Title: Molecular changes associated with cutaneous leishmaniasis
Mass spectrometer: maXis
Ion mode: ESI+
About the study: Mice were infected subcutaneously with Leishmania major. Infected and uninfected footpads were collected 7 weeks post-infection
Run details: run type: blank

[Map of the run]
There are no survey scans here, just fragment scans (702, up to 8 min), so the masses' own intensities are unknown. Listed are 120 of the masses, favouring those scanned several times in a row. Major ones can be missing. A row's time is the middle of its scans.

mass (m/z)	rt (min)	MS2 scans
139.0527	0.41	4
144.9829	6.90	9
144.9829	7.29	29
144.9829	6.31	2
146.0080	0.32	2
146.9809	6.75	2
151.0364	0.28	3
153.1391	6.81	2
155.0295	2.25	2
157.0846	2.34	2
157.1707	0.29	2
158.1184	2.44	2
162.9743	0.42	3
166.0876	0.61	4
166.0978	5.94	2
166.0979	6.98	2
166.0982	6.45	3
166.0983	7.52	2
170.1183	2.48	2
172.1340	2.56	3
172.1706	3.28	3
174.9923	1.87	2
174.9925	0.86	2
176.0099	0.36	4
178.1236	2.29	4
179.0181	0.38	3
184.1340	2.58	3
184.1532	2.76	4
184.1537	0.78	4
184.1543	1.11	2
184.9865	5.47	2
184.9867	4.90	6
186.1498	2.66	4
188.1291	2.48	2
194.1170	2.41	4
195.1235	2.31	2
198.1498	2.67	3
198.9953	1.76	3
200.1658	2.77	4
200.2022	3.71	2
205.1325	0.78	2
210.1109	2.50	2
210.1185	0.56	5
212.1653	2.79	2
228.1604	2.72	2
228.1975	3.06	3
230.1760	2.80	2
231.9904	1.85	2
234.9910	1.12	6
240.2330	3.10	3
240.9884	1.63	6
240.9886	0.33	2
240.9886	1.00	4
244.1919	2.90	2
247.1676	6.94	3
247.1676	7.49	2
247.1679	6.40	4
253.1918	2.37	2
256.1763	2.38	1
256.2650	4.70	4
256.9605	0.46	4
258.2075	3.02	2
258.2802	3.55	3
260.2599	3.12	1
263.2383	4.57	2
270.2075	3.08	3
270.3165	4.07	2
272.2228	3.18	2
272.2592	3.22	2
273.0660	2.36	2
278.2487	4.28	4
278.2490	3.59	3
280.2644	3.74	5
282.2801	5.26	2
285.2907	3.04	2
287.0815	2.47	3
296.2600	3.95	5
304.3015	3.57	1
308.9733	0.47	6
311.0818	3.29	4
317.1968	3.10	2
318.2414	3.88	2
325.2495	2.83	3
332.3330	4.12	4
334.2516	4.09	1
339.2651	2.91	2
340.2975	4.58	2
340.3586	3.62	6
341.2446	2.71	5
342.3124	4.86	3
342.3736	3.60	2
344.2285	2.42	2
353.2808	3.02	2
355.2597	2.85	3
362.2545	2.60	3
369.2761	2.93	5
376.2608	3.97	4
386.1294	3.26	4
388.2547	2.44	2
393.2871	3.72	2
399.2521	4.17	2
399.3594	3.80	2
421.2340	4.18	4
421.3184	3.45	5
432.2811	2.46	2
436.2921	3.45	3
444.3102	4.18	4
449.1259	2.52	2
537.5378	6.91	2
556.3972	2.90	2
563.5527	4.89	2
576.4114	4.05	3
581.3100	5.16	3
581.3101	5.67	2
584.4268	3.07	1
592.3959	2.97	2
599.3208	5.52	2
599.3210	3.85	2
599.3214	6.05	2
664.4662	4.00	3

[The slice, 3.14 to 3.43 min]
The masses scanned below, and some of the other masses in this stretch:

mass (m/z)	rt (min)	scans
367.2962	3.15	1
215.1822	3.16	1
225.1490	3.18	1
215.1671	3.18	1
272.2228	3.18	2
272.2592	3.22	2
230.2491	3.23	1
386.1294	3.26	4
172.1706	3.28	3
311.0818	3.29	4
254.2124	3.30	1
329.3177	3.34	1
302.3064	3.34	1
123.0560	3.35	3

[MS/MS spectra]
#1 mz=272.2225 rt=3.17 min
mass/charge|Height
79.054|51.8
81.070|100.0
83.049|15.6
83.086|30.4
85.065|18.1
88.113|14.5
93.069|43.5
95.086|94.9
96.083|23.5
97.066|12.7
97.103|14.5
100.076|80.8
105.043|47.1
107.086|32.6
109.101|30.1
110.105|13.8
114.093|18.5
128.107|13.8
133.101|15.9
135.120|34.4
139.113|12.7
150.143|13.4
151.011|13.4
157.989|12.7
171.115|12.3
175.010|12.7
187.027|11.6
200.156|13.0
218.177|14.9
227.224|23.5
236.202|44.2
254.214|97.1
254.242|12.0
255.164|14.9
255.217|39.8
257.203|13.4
Likely formula C15H29NO3 ([M+H]+, ion C15H30NO3+).
Chance of each structure for C15H29NO3 [M+H]+:
- CCNC(=O)CCCCCCCCCCCC(=O)O (in silico), p=0.05
- CN(C)C(=O)CCCCCCCCCCCC(=O)O (in silico), p=0.04
- 14-(methylamino)-14-oxotetradecanoic acid, CNC(=O)CCCCCCCCCCCCC(=O)O, p=0.03
- other, p=0.88
Peaks:
- 79.054 = C6H7+
- 81.070 = C6H9+
- 83.049 = C5H7O+
- 83.086 = C6H11+
- 85.065 = C5H9O+
- 88.113 = C5H14N+
- 93.069 = C7H9+
- 95.086 = C7H11+
- 97.066 = C6H9O+
- 100.076 = C5H10NO+
- 107.086 = C8H11+
- 109.101 = C8H13+
- 114.093 = C6H12NO+
- 128.107 = C7H14NO+
- 133.101 = C10H13+
- 139.113 = C9H15O+
- 218.177 = C11H24NO3+ loss of C4H6
- 236.202 = C15H26NO+ loss of 2 H2O
- 254.214 = C15H28NO2+ loss of H2O

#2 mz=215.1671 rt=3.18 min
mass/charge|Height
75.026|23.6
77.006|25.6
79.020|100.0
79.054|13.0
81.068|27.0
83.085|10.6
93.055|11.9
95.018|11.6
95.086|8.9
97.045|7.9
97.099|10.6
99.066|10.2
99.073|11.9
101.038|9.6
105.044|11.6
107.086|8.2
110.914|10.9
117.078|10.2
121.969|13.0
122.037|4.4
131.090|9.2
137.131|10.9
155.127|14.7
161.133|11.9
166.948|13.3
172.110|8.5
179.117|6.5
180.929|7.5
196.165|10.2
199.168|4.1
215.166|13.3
Fragments with one fitting formula: 95.086 C7H11+.

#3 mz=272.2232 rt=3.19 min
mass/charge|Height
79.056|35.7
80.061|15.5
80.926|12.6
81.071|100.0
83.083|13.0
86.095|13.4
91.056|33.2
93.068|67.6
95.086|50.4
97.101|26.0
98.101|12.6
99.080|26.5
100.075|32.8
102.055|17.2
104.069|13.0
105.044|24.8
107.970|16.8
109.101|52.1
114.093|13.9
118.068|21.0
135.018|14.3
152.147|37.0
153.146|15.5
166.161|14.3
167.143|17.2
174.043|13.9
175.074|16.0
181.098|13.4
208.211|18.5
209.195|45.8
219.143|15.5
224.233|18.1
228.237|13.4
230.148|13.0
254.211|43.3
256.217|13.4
The ion is C15H30NO3+.
Peaks:
- 79.056 = C6H7+
- 81.071 = C6H9+
- 86.095 = C5H12N+
- 91.056 = C7H7+
- 95.086 = C7H11+
- 97.101 = C7H13+
- 99.080 = C6H11O+
- 100.075 = C5H10NO+
- 102.055 = C4H8NO2+
- 104.069 = C4H10NO2+
- 109.101 = C8H13+
- 114.093 = C6H12NO+
- 166.161 = C11H20N+
- 167.143 = C11H19O+
- 254.211 = C15H28NO2+ loss of H2O

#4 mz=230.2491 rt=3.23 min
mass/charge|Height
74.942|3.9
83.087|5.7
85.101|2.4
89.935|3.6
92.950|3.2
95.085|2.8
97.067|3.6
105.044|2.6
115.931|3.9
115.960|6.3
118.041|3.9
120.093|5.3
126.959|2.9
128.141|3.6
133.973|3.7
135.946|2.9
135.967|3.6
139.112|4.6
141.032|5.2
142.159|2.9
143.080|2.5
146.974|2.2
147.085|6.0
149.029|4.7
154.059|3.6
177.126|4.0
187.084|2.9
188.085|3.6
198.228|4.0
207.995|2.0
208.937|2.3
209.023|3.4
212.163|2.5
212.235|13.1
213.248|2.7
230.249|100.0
Fragments with one fitting formula: 142.159 C9H20N+, 85.101 C6H13+.

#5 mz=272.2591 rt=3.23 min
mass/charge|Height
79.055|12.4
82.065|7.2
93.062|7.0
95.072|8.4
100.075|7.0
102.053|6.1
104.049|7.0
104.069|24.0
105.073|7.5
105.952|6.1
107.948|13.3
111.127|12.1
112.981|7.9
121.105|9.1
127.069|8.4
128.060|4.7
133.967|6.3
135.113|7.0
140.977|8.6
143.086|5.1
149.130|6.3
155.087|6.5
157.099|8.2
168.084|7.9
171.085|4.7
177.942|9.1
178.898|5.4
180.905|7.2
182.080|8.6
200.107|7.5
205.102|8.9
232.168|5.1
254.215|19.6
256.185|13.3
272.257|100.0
Best ion formula, uncertain: C16H34NO2+. This scan alone may not settle the call.

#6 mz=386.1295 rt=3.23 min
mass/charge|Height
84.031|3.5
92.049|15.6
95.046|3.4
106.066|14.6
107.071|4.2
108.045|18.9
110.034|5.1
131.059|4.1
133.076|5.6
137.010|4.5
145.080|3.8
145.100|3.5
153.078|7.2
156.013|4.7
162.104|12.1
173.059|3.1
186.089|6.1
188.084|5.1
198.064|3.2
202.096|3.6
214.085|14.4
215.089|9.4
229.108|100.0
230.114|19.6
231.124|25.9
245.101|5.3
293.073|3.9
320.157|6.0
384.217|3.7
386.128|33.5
Likely formula C18H19N5O3S ([M+H]+, ion C18H20N5O3S+).
Chance of each structure for C18H19N5O3S [M+H]+:
- COc1cc(NS(=O)(=O)c2ccc(N)cc2)nc(N(C)c2ccccc2)n1 (in silico), p=0.10
- other, p=0.90
Peaks:
- 92.049 = C6H6N+
- 106.066 = C7H8N+
- 108.045 = C6H6NO+
- 110.034 = C4H4N3O+
- 131.059 = C8H7N2+
- 133.076 = C8H9N2+
- 137.010 = C4HN4O2+
- 153.078 = C6H9N4O+
- 156.013 = C6H6NO2S+
- 162.104 = C9H12N3+
- 186.089 = C7H12N3O3+
- 215.089 = C14H15S+
- 229.108 = C12H13N4O+
- 231.124 = C12H15N4O+
- 386.128 = C18H20N5O3S+ (precursor)

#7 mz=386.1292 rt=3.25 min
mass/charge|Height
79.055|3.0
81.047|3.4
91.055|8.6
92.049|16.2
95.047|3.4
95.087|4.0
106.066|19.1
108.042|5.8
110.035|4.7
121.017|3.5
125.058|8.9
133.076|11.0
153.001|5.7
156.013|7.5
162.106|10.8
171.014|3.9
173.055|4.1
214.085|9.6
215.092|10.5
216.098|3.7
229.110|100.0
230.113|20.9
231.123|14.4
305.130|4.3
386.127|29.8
Likely formula C18H19N5O3S ([M+H]+, ion C18H20N5O3S+).
Chance of each structure for C18H19N5O3S [M+H]+:
- COc1cc(NS(=O)(=O)c2ccc(N)cc2)nc(N(C)c2ccccc2)n1 (in silico), p=0.10
- other, p=0.90
Peaks:
- 91.055 = C7H7+
- 92.049 = C6H6N+
- 106.066 = C7H8N+
- 110.035 = C4H4N3O+
- 133.076 = C8H9N2+
- 153.001 = C7H5O2S+
- 156.013 = C6H6NO2S+
- 386.127 = C18H20N5O3S+ (precursor)

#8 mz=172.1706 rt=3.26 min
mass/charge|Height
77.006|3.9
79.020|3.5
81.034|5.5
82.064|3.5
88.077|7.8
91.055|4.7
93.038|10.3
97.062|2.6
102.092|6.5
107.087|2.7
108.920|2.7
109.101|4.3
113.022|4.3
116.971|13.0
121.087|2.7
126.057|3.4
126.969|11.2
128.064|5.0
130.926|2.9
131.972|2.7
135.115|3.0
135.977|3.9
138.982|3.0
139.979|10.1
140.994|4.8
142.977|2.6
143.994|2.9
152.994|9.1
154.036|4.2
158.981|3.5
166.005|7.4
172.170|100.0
Best ion formula, uncertain: C10H22NO+. This scan alone may not settle the call.

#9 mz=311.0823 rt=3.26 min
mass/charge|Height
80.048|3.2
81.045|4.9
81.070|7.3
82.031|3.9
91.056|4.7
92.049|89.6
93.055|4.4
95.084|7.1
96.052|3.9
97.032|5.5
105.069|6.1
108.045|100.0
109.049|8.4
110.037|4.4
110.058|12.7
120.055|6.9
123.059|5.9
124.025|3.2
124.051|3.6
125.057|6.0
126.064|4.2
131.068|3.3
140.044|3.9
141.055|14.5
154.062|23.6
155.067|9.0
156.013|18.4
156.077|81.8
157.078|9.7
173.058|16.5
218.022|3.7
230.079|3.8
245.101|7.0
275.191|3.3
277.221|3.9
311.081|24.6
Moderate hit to Sulfadimethoxine, COc1nc(NS(=O)(=O)c2ccc(N)cc2)cc(OC)n1; C12H14N4O4S as [M+H]+. The formula is firmer than the structure.
Peaks:
- 80.048 = C5H6N+
- 82.031 = C4H4NO+
- 92.049 = C6H6N+
- 108.045 = C6H6NO+
- 124.051 = C5H6N3O+
- 125.057 = C2H9N2O4+
- 141.055 = C7H9O3+
- 154.062 = C6H8N3O2+
- 156.013 = C6H6NO2S+
- 156.077 = C6H10N3O2+
- 173.058 = C6H9N2O4+
- 245.101 = C12H13N4O2+ loss of H2O2S
- 311.081 = C12H15N4O4S+ (precursor)

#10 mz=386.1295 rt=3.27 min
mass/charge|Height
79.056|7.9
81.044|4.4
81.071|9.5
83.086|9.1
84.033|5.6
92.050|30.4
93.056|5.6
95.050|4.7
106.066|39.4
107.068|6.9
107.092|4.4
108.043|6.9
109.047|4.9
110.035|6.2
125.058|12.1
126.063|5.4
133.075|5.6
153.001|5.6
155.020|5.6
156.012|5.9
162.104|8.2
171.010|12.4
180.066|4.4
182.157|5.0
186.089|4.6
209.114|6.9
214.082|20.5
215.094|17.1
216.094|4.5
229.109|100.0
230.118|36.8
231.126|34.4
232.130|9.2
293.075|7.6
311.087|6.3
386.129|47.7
Likely formula C18H19N5O3S ([M+H]+, ion C18H20N5O3S+).
Chance of each structure for C18H19N5O3S [M+H]+:
- COc1cc(NS(=O)(=O)c2ccc(N)cc2)nc(N(C)c2ccccc2)n1 (in silico), p=0.10
- other, p=0.90
Peaks:
- 79.056 = C6H7+
- 81.044 = C4H5N2+
- 81.071 = C6H9+
- 83.086 = C6H11+
- 92.050 = C6H6N+
- 95.050 = C6H7O+
- 106.066 = C7H8N+
- 108.043 = C6H6NO+
- 110.035 = C4H4N3O+
- 133.075 = C8H9N2+
- 153.001 = C7H5O2S+
- 155.020 = C4H3N4O3+
- 156.012 = C6H6NO2S+
- 171.010 = C7H7O3S+
- 180.066 = C9H10NO3+
- 186.089 = C7H12N3O3+
- 215.094 = C11H11N4O+
- 229.109 = C12H13N4O+
- 230.118 = C14H16NO2+
- 231.126 = C12H15N4O+
- 293.075 = C17H13N2OS+ loss of CH7N3O2
- 311.087 = C17H15N2O2S+ loss of CH5N3O
- 386.129 = C18H20N5O3S+ (precursor)

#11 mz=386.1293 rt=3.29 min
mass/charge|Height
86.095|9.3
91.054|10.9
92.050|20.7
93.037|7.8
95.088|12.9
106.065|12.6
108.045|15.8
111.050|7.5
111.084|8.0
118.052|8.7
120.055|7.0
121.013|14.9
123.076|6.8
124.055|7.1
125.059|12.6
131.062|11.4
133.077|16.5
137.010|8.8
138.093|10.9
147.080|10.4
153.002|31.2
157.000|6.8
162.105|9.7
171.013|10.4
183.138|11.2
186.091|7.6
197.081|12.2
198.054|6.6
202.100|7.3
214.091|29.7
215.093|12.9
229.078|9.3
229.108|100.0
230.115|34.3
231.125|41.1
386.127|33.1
Likely formula C18H19N5O3S ([M+H]+, ion C18H20N5O3S+).
Peaks:
- 86.095 = C5H12N+
- 91.054 = C7H7+
- 92.050 = C6H6N+
- 93.037 = C3H9OS+
- 106.065 = C7H8N+
- 108.045 = C6H6NO+
- 120.055 = C6H6N3+
- 121.013 = C4HN4O+
- 123.076 = C3H11N2O3+
- 125.059 = C7H9O2+
- 133.077 = C8H9N2+
- 137.010 = C4HN4O2+
- 138.093 = C8H12NO+
- 147.080 = C10H11O+
- 153.002 = C7H5O2S+
- 171.013 = C7H7O3S+
- 186.091 = C12H12NO+
- 197.081 = C11H9N4+
- 214.091 = C10H16NO2S+
- 229.108 = C12H13N4O+
- 230.115 = C14H16NO2+
- 231.125 = C12H15N4O+
- 386.127 = C18H20N5O3S+ (precursor)

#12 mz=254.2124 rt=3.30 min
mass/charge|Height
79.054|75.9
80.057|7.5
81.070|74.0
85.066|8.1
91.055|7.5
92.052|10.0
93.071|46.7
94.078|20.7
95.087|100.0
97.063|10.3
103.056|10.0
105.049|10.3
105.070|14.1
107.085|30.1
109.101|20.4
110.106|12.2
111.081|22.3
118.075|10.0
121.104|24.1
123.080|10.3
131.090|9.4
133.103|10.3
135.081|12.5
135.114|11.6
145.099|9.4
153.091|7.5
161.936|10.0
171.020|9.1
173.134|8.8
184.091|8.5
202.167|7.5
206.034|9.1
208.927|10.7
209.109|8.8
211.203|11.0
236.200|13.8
The ion is C15H28NO2+.
Peaks:
- 79.054 = C6H7+
- 81.070 = C6H9+
- 85.066 = C5H9O+
- 91.055 = C7H7+
- 93.071 = C7H9+
- 95.087 = C7H11+
- 97.063 = C6H9O+
- 105.070 = C8H9+
- 107.085 = C8H11+
- 109.101 = C8H13+
- 111.081 = C7H11O+
- 123.080 = C8H11O+
- 133.103 = C10H13+
- 135.081 = C9H11O+
- 153.091 = C9H13O2+
- 173.134 = C13H17+
- 236.200 = C15H26NO+ loss of H2O

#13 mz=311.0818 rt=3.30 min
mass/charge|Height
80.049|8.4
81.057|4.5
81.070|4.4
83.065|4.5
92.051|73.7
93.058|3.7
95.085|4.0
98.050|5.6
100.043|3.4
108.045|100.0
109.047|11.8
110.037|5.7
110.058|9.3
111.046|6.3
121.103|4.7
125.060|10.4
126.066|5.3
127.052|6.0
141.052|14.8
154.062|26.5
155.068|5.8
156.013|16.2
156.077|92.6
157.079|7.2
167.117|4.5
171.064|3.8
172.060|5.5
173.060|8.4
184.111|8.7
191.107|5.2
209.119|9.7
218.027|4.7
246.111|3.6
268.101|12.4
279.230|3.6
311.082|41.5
Level 3: C12H14N4O4S | [M+H]+ | Sulfadimethoxine or isomer | COc1cc(NS(=O)(=O)c2ccc(N)cc2)nc(OC)n1.
Peaks:
- 92.051 = C6H6N+
- 108.045 = C6H6NO+
- 125.060 = C7H9O2+
- 126.066 = C5H8N3O+
- 127.052 = C5H7N2O2+
- 154.062 = C6H8N3O2+
- 156.013 = C6H6NO2S+
- 156.077 = C6H10N3O2+
- 218.027 = C11H8NO2S+ loss of CH7N3O2
- 311.082 = C12H15N4O4S+ (precursor)

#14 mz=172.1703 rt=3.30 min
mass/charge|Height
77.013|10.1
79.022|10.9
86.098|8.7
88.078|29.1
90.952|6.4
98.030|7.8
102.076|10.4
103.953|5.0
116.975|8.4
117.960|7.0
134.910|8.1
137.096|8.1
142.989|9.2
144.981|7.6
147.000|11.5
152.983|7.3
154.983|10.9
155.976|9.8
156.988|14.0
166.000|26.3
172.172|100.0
Best ion formula, uncertain: C10H22NO+. This scan alone may not settle the call.

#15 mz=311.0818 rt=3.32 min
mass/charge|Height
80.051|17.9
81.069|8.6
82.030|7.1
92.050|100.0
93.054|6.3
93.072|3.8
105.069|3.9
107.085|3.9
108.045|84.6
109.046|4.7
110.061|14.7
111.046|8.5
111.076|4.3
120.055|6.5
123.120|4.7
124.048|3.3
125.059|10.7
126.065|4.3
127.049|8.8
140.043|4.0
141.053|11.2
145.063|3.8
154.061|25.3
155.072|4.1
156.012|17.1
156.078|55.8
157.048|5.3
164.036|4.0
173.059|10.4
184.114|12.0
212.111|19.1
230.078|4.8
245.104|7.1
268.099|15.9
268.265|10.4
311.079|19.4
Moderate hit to Sulfadimethoxine, COc1cc(NS(=O)(=O)c2ccc(N)cc2)nc(OC)n1; C12H14N4O4S as [M+H]+. The formula is firmer than the structure.
Peaks:
- 82.030 = C4H4NO+
- 92.050 = C6H6N+
- 108.045 = C6H6NO+
- 110.061 = C6H8NO+
- 125.059 = C7H9O2+
- 127.049 = C5H7N2O2+
- 154.061 = C6H8N3O2+
- 156.012 = C6H6NO2S+
- 156.078 = C6H10N3O2+
- 245.104 = C12H13N4O2+ loss of H2O2S
- 311.079 = C12H15N4O4S+ (precursor)

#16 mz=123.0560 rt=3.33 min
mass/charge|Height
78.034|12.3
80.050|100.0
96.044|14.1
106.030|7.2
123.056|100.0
Nicotinamide, NC(=O)c1cccnc1; C6H6N2O, [M+H]+. No standard was run.
Chance of each structure for C6H6N2O [M+H]+:
- Nicotinamide, NC(=O)c1cccnc1, p=0.90
- other, p=0.10
Peaks:
- 78.034 = C5H4N+ loss of CH3NO
- 80.050 = C5H6N+ loss of HNCO
- 96.044 = C5H6NO+ loss of HCN
- 106.030 = C6H4NO+ loss of NH3
- 123.056 = C6H7N2O+ (precursor)

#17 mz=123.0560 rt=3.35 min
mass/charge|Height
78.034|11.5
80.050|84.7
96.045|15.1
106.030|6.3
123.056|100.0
The ion is C6H7N2O+. Likely class: Pyridines and derivatives.
Peaks:
- 78.034 = C5H4N+ loss of CH3NO
- 80.050 = C5H6N+ loss of HNCO
- 96.045 = C5H6NO+ loss of HCN
- 106.030 = C6H4NO+ loss of NH3
- 123.056 = C6H7N2O+ (precursor)

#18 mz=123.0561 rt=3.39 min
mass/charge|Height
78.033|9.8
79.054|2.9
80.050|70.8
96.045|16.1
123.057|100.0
Likely Nicotinamide, NC(=O)c1cccnc1 (C6H6N2O, [M+H]+). This scan alone may not settle the call.
Chance of each structure for C6H6N2O [M+H]+:
- Nicotinamide, NC(=O)c1cccnc1, p=0.81
- other, p=0.19
Peaks:
- 78.033 = C5H4N+ loss of CH3NO
- 80.050 = C5H6N+ loss of HNCO
- 96.045 = C5H6NO+ loss of HCN
- 123.057 = C6H7N2O+ (precursor)

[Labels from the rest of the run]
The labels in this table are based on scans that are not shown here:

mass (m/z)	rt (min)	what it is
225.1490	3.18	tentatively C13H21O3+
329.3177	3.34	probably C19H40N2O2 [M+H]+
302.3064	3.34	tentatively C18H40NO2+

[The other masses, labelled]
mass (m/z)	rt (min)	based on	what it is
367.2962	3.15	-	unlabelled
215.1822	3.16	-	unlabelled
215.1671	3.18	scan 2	unlabelled
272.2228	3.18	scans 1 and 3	probably C15H29NO3 [M+H]+
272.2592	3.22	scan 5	tentatively C16H34NO2+
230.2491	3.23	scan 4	unlabelled
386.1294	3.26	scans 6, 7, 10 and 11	probably C18H19N5O3S [M+H]+
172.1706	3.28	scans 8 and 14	tentatively C10H22NO+
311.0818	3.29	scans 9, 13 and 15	tentatively Sulfadimethoxine or an isomer, C12H14N4O4S [M+H]+, often an added standard
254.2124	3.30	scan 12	C15H28NO2+
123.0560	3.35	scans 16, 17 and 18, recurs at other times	Nicotinamide, C6H6N2O [M+H]+ (perhaps background, or a peak's tail)